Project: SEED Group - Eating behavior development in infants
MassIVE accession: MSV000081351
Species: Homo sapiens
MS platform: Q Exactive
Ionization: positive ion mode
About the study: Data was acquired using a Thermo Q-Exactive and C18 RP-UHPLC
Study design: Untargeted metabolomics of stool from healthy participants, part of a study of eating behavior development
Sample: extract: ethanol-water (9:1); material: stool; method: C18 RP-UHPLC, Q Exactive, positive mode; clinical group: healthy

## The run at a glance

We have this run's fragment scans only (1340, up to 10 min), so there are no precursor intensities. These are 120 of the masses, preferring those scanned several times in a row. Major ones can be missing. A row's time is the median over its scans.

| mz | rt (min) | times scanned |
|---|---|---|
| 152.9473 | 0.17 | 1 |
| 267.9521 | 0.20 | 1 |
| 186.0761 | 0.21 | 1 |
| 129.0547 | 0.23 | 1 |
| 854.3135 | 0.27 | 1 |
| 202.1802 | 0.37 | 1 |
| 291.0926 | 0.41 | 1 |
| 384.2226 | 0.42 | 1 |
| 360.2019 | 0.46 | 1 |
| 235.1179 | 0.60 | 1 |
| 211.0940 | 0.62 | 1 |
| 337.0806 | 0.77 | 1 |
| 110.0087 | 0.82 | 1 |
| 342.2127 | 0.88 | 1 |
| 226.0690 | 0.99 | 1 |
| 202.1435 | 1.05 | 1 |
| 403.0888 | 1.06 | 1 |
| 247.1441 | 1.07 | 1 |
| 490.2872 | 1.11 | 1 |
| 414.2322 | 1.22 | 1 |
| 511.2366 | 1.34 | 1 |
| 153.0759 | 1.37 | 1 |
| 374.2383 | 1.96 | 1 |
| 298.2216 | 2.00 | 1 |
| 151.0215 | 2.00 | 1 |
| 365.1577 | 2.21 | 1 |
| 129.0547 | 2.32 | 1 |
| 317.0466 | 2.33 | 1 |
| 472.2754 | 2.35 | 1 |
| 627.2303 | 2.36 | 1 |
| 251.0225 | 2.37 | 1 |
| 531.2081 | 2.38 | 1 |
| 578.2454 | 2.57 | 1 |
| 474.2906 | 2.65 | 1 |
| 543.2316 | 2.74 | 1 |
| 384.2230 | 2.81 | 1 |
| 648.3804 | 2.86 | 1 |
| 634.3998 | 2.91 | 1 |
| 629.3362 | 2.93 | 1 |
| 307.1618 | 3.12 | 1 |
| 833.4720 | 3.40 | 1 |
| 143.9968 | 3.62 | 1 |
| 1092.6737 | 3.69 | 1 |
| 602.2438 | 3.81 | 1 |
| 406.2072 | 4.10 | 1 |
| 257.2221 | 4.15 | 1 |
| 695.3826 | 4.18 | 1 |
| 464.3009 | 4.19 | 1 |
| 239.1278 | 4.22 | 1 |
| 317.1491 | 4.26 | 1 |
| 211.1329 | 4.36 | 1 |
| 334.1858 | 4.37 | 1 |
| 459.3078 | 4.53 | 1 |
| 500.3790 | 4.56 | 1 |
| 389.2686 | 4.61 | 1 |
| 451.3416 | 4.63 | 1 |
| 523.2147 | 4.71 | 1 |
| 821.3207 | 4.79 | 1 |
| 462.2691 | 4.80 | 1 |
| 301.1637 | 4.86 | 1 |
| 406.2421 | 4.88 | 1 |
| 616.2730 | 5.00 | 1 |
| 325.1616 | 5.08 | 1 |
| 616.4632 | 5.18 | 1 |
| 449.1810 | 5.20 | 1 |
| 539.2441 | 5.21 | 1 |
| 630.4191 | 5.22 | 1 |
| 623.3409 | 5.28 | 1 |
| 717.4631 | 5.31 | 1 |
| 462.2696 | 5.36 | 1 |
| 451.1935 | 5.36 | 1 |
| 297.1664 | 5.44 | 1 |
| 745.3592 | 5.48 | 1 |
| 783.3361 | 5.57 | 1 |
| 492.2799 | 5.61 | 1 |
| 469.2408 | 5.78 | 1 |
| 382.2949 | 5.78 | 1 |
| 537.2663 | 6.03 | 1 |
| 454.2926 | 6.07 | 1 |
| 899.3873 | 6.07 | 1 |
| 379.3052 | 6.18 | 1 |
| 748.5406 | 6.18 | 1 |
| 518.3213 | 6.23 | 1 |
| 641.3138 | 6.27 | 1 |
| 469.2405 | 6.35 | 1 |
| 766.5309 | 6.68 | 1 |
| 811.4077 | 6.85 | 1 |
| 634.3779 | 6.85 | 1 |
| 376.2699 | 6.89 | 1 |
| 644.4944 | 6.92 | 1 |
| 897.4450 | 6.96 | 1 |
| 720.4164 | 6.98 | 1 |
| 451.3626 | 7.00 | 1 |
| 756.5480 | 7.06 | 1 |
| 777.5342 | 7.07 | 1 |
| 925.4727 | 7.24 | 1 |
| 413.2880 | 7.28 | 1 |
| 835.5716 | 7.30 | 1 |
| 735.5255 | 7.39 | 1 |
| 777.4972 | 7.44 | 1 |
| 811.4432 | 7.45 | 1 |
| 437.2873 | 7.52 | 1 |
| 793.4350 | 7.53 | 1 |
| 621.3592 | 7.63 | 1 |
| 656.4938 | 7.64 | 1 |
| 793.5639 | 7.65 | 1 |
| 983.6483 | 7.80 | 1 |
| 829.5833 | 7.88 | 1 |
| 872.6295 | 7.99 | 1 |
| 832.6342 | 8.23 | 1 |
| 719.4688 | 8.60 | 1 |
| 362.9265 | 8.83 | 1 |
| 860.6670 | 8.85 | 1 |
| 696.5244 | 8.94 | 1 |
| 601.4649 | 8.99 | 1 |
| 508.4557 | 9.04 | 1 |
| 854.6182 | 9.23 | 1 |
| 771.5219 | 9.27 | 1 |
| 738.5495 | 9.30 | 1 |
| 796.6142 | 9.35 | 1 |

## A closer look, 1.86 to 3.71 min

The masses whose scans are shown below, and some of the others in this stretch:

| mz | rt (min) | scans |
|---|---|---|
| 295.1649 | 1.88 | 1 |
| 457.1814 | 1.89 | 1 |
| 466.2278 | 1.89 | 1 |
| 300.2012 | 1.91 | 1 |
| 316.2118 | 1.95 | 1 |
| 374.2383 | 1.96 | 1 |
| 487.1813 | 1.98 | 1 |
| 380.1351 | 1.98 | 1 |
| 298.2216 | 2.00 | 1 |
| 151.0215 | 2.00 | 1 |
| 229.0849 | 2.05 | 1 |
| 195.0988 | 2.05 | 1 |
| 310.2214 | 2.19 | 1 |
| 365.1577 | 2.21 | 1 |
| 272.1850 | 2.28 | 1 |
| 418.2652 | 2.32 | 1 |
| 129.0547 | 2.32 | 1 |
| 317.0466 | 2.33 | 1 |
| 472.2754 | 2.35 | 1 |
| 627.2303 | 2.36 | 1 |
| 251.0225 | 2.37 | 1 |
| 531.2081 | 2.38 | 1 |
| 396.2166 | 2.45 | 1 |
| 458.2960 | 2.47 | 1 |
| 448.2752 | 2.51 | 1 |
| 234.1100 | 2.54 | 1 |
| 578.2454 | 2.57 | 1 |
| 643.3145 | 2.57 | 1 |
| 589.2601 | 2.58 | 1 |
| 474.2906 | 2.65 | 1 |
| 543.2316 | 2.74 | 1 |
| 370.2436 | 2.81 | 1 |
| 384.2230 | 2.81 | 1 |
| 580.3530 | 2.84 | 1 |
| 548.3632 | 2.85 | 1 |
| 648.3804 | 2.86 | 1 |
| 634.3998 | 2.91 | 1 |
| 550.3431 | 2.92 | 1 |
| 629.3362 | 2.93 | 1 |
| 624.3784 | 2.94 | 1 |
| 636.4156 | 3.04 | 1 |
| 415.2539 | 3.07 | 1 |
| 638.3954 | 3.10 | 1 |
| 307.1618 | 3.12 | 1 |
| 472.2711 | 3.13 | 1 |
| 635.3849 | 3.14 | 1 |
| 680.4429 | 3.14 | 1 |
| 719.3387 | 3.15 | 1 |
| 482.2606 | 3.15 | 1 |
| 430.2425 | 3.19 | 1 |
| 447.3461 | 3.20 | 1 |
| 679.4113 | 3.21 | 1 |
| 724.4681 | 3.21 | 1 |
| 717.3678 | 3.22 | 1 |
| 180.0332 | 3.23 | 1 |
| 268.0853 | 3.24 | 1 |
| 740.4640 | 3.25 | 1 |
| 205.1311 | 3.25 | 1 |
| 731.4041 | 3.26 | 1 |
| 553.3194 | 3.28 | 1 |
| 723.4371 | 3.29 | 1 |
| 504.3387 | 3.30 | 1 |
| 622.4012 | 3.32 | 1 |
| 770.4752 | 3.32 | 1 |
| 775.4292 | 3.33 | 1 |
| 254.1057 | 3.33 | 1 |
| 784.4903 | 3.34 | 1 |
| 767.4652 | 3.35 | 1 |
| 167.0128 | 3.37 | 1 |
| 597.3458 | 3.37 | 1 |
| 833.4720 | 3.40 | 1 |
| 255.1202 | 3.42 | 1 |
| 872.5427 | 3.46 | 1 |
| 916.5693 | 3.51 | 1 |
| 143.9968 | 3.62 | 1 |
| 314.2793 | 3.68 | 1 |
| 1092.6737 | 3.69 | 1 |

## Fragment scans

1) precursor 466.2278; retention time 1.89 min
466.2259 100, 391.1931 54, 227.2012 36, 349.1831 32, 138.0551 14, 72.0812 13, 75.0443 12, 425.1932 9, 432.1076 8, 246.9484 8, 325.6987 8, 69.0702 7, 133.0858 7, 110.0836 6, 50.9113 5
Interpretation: Ion C19H33N5NaO7+, likely [M+Na]+ of C19H33N5O7; structure open. Another ion of the same compound would help confirm this.
Peak assignments:
m/z 69.0702 C5H9+
m/z 72.0812 C4H10N+
m/z 75.0443 C3H7O2+
m/z 138.0551 C7H8NO2+
m/z 227.2012 C14H27O2+
m/z 466.2259 C19H33N5NaO7+ precursor

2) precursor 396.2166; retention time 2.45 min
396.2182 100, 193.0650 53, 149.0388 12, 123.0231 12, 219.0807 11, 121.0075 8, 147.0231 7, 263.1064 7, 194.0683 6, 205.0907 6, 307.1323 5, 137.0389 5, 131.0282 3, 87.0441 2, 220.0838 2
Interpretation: Formula only (level 4): C24H29NO4, [M+H]+.
Peak assignments:
m/z 87.0441 C4H7O2+
m/z 193.0650 C14H9O+
m/z 219.0807 C16H11O+
m/z 263.1064 C18H15O2+
m/z 307.1323 C20H19O3+ (loss of C4H11NO)
m/z 396.2182 C24H30NO4+ precursor

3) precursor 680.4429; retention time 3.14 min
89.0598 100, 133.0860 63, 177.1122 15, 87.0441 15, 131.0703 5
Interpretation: Ion C30H66NO15+, likely [M+NH4]+ of C30H62O15; structure open. Class: Organooxygen compounds.
Peak assignments:
m/z 87.0441 C4H7O2+
m/z 89.0598 C4H9O2+
m/z 131.0703 C6H11O3+
m/z 177.1122 C8H17O4+
Chance of each structure for C30H62O15 [M+NH4]+:
CCOCCOCCOCCOCCOCCOCCOCCOCCOCCOCCOCCOCCOCCOCCO 43%
OCCOCCOCCOCCOCCOCCOCCCCOCCOCCOCCOCCOCCOCCOCCO 17%
something else 40%

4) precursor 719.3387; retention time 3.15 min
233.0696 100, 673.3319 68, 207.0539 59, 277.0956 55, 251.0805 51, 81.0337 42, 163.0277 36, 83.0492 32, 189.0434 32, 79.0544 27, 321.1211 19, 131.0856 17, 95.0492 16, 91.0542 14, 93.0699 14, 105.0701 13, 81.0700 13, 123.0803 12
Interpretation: Losses from the precursor: CH2O2 to 673.3319. Low-mass fragments fit 131.0856 C10H11+, 123.0803 C8H11O+, 105.0701 C8H9+, 95.0492 C6H7O+, 93.0699 C7H9+, 91.0542 C7H7+, 83.0492 C5H7O+, 81.0700 C6H9+, 81.0337 C5H5O+, 79.0544 C6H7+. No confident formula. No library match.

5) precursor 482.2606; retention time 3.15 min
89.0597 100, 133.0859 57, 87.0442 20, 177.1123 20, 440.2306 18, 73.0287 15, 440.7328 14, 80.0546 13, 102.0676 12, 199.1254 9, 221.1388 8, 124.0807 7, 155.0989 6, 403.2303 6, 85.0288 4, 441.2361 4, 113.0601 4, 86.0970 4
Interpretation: Low-mass fragments fit 89.0597 C4H9O2+, 87.0442 C4H7O2+, 73.0287 C3H5O2+. Commonly read as 89.0597 (polyethylene glycol unit), though other structures fit. No confident formula. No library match.

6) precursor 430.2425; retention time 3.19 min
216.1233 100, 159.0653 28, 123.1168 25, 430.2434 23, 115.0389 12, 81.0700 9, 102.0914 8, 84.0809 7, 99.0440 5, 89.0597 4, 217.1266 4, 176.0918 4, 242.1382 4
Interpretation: [M+H]+ of C21H35NO8, probably COC(=O)CCC(=O)OCCN1C(C)(C)CC(OC(=O)CCC(=O)OC)CC1(C)C.
Peak assignments:
m/z 81.0700 C6H9+
m/z 84.0809 C5H10N+ tetrahydropyridinium (piperidine type)
m/z 89.0597 C4H9O2+
m/z 99.0440 C5H7O2+
m/z 102.0914 C5H12NO+
m/z 115.0389 C5H7O3+
m/z 123.1168 C9H15+
m/z 159.0653 C7H11O4+
m/z 216.1233 C10H18NO4+
m/z 430.2434 C21H36NO8+ precursor
Chance of each structure for C21H35NO8 [M+H]+:
COC(=O)CCC(=O)OCCN1C(C)(C)CC(OC(=O)CCC(=O)OC)CC1(C)C 78%
something else 22%

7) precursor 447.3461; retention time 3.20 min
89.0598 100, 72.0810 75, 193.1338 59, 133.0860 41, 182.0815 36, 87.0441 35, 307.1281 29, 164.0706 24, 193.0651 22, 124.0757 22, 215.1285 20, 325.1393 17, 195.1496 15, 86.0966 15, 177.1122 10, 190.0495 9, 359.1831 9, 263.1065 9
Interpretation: Low-mass fragments fit 124.0757 C7H10NO+, 89.0598 C4H9O2+, 87.0441 C4H7O2+, 86.0966 C5H12N+, 72.0810 C4H10N+. Commonly read as 89.0598 (polyethylene glycol unit), 86.0966 (leucine or isoleucine immonium), though other structures fit. No confident formula. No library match.

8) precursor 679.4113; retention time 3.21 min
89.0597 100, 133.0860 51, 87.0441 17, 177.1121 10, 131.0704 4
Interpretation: [M+H]+ of C30H62O16, probably HO-PEG15-OH, OCCOCCOCCOCCOCCOCCOCCOCCOCCOCCOCCOCCOCCOCCOCCO. Class: Organooxygen compounds.
Peak assignments:
m/z 87.0441 C4H7O2+
m/z 89.0597 C4H9O2+
m/z 131.0704 C6H11O3+
m/z 177.1121 C8H17O4+
Chance of each structure for C30H62O16 [M+H]+:
HO-PEG15-OH, OCCOCCOCCOCCOCCOCCOCCOCCOCCOCCOCCOCCOCCOCCOCCO 86%
something else 14%

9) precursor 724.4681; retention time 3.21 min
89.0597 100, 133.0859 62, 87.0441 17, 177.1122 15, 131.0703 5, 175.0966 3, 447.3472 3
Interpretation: Best ion formula, uncertain: C32H70NO16+.
Peak assignments:
m/z 87.0441 C4H7O2+
m/z 89.0597 C4H9O2+
m/z 131.0703 C6H11O3+
m/z 177.1122 C8H17O4+
Chance of each structure for C32H66O16 [M+NH4]+:
OCCOCCOCCOCCOCCOCCOCCOCCCCOCCOCCOCCOCCOCCOCCOCCO (in silico) 11%
CCOCCOCCOCCOCCOCCOCCOCCOCCOCCOCCOCCOCCOCCOCCOCCO 4%
something else 85%

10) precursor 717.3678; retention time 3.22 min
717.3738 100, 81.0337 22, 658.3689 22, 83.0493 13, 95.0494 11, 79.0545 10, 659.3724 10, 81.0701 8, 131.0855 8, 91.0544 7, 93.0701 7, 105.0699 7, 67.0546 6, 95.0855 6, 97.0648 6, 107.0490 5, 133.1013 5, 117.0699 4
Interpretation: Comes out with scan 8, and together they fit one molecule, C30H62O16, as [M+H]+ there and [M+K]+ here. Going by this scan only: Low-mass fragments fit 131.0855 C10H11+, 117.0699 C9H9+, 107.0490 C7H7O+, 105.0699 C8H9+, 97.0648 C6H9O+, 95.0855 C7H11+, 95.0494 C6H7O+, 93.0701 C7H9+, 91.0544 C7H7+, 83.0493 C5H7O+, 81.0701 C6H9+, 81.0337 C5H5O+, 79.0545 C6H7+, 67.0546 C5H7+. Commonly read as 91.0544 (benzyl or tropylium), though other structures fit. No confident formula. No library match.

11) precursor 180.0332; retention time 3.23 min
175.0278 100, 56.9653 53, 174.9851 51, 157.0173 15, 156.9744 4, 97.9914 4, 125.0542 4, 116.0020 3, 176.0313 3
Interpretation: Reads as calcium adduct ion (CaC7H10NO2+).

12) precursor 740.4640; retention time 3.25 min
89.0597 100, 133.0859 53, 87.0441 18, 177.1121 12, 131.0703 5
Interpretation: [M+NH4]+ of C32H66O17, probably HO-PEG16-OH, OCCOCCOCCOCCOCCOCCOCCOCCOCCOCCOCCOCCOCCOCCOCCOCCO. Class: Organooxygen compounds.
Peak assignments:
m/z 87.0441 C4H7O2+
m/z 89.0597 C4H9O2+
m/z 131.0703 C6H11O3+
m/z 177.1121 C8H17O4+
Chance of each structure for C32H66O17 [M+NH4]+:
HO-PEG16-OH, OCCOCCOCCOCCOCCOCCOCCOCCOCCOCCOCCOCCOCCOCCOCCOCCO 84%
something else 16%

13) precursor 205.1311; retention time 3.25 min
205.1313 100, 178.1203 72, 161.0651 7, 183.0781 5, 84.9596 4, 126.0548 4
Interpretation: Best ion formula, uncertain: C10H18N2NaO+.
Peak assignments:
m/z 178.1203 C9H17NNaO+ (loss of HCN)
m/z 205.1313 C10H18N2NaO+ precursor

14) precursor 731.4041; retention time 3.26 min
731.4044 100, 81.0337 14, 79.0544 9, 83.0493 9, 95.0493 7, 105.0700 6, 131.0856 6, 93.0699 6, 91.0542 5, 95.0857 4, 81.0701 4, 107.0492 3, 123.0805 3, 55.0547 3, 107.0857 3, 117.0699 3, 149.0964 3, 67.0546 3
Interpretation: Best ion formula, uncertain: C31H64NaO17+. Another ion of the same compound would help confirm this.
Peak assignments:
m/z 55.0547 C4H7+
m/z 67.0546 C5H7+
m/z 79.0544 C6H7+
m/z 81.0337 C5H5O+
m/z 81.0701 C6H9+
m/z 83.0493 C5H7O+
m/z 91.0542 C7H7+
m/z 93.0699 C7H9+
m/z 95.0493 C6H7O+
m/z 95.0857 C7H11+
m/z 105.0700 C8H9+
m/z 107.0492 C7H7O+
m/z 107.0857 C8H11+
m/z 117.0699 C9H9+
m/z 123.0805 C8H11O+
m/z 131.0856 C10H11+
m/z 149.0964 C10H13O+
m/z 731.4044 C31H64NaO17+ precursor

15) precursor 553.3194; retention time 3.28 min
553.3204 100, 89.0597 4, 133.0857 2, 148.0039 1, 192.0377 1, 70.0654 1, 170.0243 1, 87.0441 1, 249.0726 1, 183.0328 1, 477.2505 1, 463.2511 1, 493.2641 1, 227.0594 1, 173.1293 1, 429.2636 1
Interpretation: Low-mass fragments fit 89.0597 C4H9O2+, 87.0441 C4H7O2+, 70.0654 C4H8N+. Commonly read as 89.0597 (polyethylene glycol unit), 70.0654 (proline immonium), though other structures fit. No confident formula. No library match.

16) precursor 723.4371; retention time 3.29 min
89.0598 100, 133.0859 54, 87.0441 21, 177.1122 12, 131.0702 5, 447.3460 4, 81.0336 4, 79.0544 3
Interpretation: Appears at about the same time as scan 12, and together they fit one molecule, C32H66O17, as [M+NH4]+ there and [M+H]+ here. [M+H]+ of C32H66O17, probably HO-PEG16-OH, OCCOCCOCCOCCOCCOCCOCCOCCOCCOCCOCCOCCOCCOCCOCCOCCO. Class: Organooxygen compounds. A better scan would help confirm this.
Peak assignments:
m/z 81.0336 C5H5O+
m/z 87.0441 C4H7O2+
m/z 89.0598 C4H9O2+
m/z 131.0702 C6H11O3+
m/z 177.1122 C8H17O4+
Chance of each structure for C32H66O17 [M+H]+:
HO-PEG16-OH, OCCOCCOCCOCCOCCOCCOCCOCCOCCOCCOCCOCCOCCOCCOCCOCCO 86%
something else 14%

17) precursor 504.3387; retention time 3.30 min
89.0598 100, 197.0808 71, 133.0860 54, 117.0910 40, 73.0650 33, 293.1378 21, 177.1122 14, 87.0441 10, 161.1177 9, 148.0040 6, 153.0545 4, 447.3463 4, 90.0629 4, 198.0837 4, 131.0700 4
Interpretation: [M+NH4]+ of C22H46O11; best candidate, uncertain: CCOCCOCCOCCOCCOCCOCCOCCOCCOCCOCCO.
Peak assignments:
m/z 73.0650 C4H9O+
m/z 87.0441 C4H7O2+
m/z 89.0598 C4H9O2+
m/z 117.0910 C6H13O2+
m/z 153.0545 C8H9O3+
m/z 161.1177 C8H17O3+
m/z 177.1122 C8H17O4+
m/z 197.0808 C10H13O4+
Chance of each structure for C22H46O11 [M+NH4]+:
CCOCCOCCOCCOCCOCCOCCOCCOCCOCCOCCO 58%
something else 42%

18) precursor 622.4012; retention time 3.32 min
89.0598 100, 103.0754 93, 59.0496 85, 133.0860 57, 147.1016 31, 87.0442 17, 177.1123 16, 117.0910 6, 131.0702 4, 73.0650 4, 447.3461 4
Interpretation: [M+NH4]+ of C27H56O14; best candidate, uncertain: COCCOCCOCCOCCOCCOCCOCCOCCOCCOCCOCCOCCOCCO.
Peak assignments:
m/z 59.0496 C3H7O+
m/z 73.0650 C4H9O+
m/z 87.0442 C4H7O2+
m/z 89.0598 C4H9O2+
m/z 103.0754 C5H11O2+
m/z 117.0910 C6H13O2+
m/z 131.0702 C6H11O3+
m/z 147.1016 C7H15O3+
m/z 177.1123 C8H17O4+
Chance of each structure for C27H56O14 [M+NH4]+:
COCCOCCOCCOCCOCCOCCOCCOCCOCCOCCOCCOCCOCCO 65%
something else 35%

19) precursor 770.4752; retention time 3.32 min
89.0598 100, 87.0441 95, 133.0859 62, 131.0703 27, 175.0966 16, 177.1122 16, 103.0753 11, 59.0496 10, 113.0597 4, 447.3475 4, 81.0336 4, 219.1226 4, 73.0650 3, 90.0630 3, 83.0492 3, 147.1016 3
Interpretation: Best ion formula, uncertain: C33H72NO18+.
Peak assignments:
m/z 59.0496 C3H7O+
m/z 87.0441 C4H7O2+
m/z 89.0598 C4H9O2+
m/z 103.0753 C5H11O2+
m/z 113.0597 C6H9O2+
m/z 131.0703 C6H11O3+
m/z 175.0966 C8H15O4+
m/z 177.1122 C8H17O4+

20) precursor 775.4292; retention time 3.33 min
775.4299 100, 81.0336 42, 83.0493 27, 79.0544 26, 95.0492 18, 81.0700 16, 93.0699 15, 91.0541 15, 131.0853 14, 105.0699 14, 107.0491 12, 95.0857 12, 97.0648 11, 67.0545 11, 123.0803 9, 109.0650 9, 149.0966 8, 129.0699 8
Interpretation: Low-mass fragments fit 149.0966 C10H13O+, 131.0853 C10H11+, 129.0699 C10H9+, 123.0803 C8H11O+, 109.0650 C7H9O+, 107.0491 C7H7O+, 105.0699 C8H9+, 97.0648 C6H9O+, 95.0857 C7H11+, 95.0492 C6H7O+, 93.0699 C7H9+, 91.0541 C7H7+, 83.0493 C5H7O+, 81.0700 C6H9+, 81.0336 C5H5O+, 79.0544 C6H7+, 67.0545 C5H7+. Commonly read as 91.0541 (benzyl or tropylium), though other structures fit. No confident formula. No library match. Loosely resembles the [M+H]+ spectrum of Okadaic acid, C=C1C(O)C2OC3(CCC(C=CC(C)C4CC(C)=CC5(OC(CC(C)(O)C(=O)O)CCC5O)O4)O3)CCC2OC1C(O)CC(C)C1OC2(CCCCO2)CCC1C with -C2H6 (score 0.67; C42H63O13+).

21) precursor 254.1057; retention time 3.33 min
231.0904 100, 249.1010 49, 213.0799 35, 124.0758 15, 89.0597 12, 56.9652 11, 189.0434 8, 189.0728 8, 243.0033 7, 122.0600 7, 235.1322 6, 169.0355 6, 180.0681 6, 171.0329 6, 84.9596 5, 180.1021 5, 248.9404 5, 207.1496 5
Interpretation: Reads as metal adduct ion.

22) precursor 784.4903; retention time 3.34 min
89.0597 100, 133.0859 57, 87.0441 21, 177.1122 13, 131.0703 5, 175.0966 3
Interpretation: [M+NH4]+ of C34H70O18, probably HO-PEG17-OH, OCCOCCOCCOCCOCCOCCOCCOCCOCCOCCOCCOCCOCCOCCOCCOCCOCCO. Class: Organooxygen compounds.
Peak assignments:
m/z 87.0441 C4H7O2+
m/z 89.0597 C4H9O2+
m/z 131.0703 C6H11O3+
m/z 177.1122 C8H17O4+
Chance of each structure for C34H70O18 [M+NH4]+:
HO-PEG17-OH, OCCOCCOCCOCCOCCOCCOCCOCCOCCOCCOCCOCCOCCOCCOCCOCCOCCO 87%
something else 13%

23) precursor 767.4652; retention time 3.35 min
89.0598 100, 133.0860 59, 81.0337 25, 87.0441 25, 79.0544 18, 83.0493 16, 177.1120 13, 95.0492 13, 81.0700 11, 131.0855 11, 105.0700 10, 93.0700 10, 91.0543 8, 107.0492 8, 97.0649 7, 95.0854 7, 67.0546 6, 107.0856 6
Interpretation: Comes out with scan 22, and the two masses fit one molecule, C34H70O18, as [M+NH4]+ there and [M+H]+ here. [M+H]+ of C34H70O18, probably HO-PEG17-OH, OCCOCCOCCOCCOCCOCCOCCOCCOCCOCCOCCOCCOCCOCCOCCOCCOCCO. A better scan would help confirm this.
Peak assignments:
m/z 67.0546 C5H7+
m/z 79.0544 C6H7+
m/z 81.0337 C5H5O+
m/z 81.0700 C6H9+
m/z 83.0493 C5H7O+
m/z 87.0441 C4H7O2+
m/z 89.0598 C4H9O2+
m/z 91.0543 C7H7+
m/z 93.0700 C7H9+
m/z 95.0492 C6H7O+
m/z 95.0854 C7H11+
m/z 97.0649 C6H9O+
m/z 105.0700 C8H9+
m/z 107.0492 C7H7O+
m/z 107.0856 C8H11+
m/z 131.0855 C10H11+
m/z 177.1120 C8H17O4+
Chance of each structure for C34H70O18 [M+H]+:
HO-PEG17-OH, OCCOCCOCCOCCOCCOCCOCCOCCOCCOCCOCCOCCOCCOCCOCCOCCOCCO 73%
something else 27%

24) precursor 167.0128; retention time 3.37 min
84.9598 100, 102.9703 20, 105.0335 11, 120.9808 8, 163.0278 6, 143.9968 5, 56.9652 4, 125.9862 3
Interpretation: Reads as inorganic or metal-containing ion.

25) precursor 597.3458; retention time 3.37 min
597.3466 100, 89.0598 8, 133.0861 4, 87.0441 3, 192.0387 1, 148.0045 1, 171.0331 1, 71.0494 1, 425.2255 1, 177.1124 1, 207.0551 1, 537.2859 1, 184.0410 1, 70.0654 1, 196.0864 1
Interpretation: Best ion formula, uncertain: C26H54NaO13+. Another ion of the same compound would help confirm this.
Peak assignments:
m/z 71.0494 C4H7O+
m/z 87.0441 C4H7O2+
m/z 89.0598 C4H9O2+
m/z 177.1124 C8H17O4+
m/z 597.3466 C26H54NaO13+ precursor

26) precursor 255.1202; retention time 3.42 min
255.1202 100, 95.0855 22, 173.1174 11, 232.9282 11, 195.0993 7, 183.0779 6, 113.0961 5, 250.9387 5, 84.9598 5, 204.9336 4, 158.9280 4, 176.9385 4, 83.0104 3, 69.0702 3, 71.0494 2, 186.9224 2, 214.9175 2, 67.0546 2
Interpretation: Ion C11H20NaO5+, likely [M+Na]+ of C11H20O5; structure open.
Peak assignments:
m/z 67.0546 C5H7+
m/z 69.0702 C5H9+
m/z 71.0494 C4H7O+
m/z 83.0104 C2H4NaO2+
m/z 95.0855 C7H11+
m/z 113.0961 C7H13O+
m/z 173.1174 C9H17O3+ (loss of C2H3NaO2)
m/z 195.0993 C9H16NaO3+ (loss of C2H4O2)
m/z 255.1202 C11H20NaO5+ precursor

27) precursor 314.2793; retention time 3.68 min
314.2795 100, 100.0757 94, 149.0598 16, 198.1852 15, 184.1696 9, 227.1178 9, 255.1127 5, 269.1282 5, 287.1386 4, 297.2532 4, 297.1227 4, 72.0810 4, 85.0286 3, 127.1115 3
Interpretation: Best ion formula, uncertain: C17H36N3O2+.
Peak assignments:
m/z 100.0757 C5H10NO+
m/z 149.0598 C9H9O2+
m/z 184.1696 C11H22NO+
m/z 198.1852 C12H24NO+
m/z 297.2532 C17H33N2O2+ (loss of NH3)
m/z 314.2795 C17H36N3O2+ precursor

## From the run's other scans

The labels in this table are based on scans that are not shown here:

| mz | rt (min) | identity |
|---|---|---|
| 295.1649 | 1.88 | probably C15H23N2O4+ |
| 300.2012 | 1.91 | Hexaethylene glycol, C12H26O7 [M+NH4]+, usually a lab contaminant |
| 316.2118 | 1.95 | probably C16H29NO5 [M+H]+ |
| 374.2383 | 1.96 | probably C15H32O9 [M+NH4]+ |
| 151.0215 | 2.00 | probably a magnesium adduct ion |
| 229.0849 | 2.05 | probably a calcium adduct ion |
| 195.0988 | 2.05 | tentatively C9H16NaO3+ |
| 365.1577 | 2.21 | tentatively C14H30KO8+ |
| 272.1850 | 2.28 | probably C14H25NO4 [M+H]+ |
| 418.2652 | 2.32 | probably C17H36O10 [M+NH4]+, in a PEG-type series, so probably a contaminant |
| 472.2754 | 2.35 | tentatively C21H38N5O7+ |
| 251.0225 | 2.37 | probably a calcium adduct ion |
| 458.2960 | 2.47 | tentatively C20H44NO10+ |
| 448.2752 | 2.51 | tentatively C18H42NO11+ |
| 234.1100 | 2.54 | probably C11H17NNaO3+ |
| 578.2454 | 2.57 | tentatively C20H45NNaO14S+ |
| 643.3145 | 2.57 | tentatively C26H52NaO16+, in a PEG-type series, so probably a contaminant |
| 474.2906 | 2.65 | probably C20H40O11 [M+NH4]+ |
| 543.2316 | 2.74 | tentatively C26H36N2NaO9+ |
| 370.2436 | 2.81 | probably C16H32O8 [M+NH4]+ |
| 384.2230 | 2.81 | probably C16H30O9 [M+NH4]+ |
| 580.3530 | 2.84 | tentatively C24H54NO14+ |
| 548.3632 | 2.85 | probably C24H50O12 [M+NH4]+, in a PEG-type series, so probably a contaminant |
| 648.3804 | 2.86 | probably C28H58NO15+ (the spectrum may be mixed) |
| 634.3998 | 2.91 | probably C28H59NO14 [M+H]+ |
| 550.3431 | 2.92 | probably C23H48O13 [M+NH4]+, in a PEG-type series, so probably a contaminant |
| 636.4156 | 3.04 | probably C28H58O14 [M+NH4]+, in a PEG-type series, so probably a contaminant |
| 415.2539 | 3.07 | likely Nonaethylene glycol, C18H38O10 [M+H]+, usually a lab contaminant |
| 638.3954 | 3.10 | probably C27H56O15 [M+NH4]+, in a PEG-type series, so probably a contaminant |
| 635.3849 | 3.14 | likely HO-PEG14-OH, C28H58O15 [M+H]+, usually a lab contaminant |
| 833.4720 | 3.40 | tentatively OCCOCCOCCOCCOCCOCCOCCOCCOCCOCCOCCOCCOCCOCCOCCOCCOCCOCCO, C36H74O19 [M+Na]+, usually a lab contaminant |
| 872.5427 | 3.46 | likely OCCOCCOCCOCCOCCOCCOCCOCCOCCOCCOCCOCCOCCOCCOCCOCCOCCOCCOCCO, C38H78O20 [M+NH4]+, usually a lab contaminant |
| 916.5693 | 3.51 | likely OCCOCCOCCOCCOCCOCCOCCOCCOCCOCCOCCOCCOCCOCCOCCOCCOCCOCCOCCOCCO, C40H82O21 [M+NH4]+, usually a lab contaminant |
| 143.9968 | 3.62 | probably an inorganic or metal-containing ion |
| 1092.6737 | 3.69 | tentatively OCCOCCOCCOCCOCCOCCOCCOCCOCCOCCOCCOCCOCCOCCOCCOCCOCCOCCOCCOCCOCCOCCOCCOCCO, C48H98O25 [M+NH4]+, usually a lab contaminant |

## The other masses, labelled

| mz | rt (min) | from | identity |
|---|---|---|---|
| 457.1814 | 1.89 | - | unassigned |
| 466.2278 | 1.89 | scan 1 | probably C19H33N5O7 [M+Na]+ |
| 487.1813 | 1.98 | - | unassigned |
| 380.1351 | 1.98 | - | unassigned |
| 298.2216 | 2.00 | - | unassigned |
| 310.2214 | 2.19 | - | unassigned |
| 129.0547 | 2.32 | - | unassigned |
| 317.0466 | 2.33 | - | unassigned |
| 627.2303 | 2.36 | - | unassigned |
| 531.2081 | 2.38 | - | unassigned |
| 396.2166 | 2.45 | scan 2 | probably C24H29NO4 [M+H]+ |
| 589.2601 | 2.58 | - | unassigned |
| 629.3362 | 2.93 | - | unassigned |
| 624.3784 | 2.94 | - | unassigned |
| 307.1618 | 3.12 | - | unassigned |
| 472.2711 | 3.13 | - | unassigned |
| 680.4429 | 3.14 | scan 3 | probably C30H62O15 [M+NH4]+, in a PEG-type series, so probably a contaminant |
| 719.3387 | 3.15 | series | probably an ethoxylated polymer, one of a series 44.026 Da apart in neutral mass |
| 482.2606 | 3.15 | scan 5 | unassigned |
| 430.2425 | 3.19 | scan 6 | likely COC(=O)CCC(=O)OCCN1C(C)(C)CC(OC(=O)CCC(=O)OC)CC1(C)C, C21H35NO8 [M+H]+, usually a lab contaminant |
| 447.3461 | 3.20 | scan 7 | unassigned |
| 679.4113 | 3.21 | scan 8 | likely HO-PEG15-OH, C30H62O16 [M+H]+, usually a lab contaminant |
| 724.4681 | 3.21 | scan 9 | tentatively C32H70NO16+, in a PEG-type series, so probably a contaminant |
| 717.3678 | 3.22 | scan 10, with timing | probably [M+K]+ of the molecule that gives 679.4113 (likely HO-PEG15-OH), usually a lab contaminant |
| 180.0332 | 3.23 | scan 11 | probably a calcium adduct ion |
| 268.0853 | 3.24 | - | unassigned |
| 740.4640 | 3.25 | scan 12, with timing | probably [M+NH4]+ of the molecule that gives 723.4371 (likely HO-PEG16-OH), usually a lab contaminant |
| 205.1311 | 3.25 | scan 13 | tentatively C10H18N2NaO+ |
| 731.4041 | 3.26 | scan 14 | tentatively C31H64NaO17+ |
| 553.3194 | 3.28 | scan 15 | unassigned |
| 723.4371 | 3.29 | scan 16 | likely HO-PEG16-OH, C32H66O17 [M+H]+, usually a lab contaminant |
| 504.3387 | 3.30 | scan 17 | tentatively CCOCCOCCOCCOCCOCCOCCOCCOCCOCCOCCO, C22H46O11 [M+NH4]+, usually a lab contaminant |
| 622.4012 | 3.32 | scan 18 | tentatively COCCOCCOCCOCCOCCOCCOCCOCCOCCOCCOCCOCCOCCO, C27H56O14 [M+NH4]+, usually a lab contaminant |
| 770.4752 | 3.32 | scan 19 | tentatively C33H72NO18+ |
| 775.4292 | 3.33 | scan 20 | unassigned |
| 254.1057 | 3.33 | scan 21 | probably a metal adduct ion |
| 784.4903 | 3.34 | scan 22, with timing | probably [M+NH4]+ of the molecule that gives 767.4652 (likely HO-PEG17-OH), usually a lab contaminant |
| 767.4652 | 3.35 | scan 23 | likely HO-PEG17-OH, C34H70O18 [M+H]+, usually a lab contaminant |
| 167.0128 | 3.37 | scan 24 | probably an inorganic or metal-containing ion |
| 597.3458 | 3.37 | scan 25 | tentatively C26H54NaO13+ |
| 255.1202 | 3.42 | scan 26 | probably C11H20O5 [M+Na]+ |
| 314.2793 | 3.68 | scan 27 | tentatively C17H36N3O2+ |

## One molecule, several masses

- At 3.21 min, 2 masses probably come from one molecule, likely HO-PEG15-OH (C30H62O16), usually a lab contaminant: 679.4113 [M+H]+ and 717.3678 [M+K]+.
- At 3.29 min, 2 masses probably come from one molecule, likely HO-PEG16-OH (C32H66O17), usually a lab contaminant: 723.4371 [M+H]+ and 740.4640 [M+NH4]+.
- At 3.35 min, 2 masses probably come from one molecule, likely HO-PEG17-OH (C34H70O18), usually a lab contaminant: 767.4652 [M+H]+ and 784.4903 [M+NH4]+.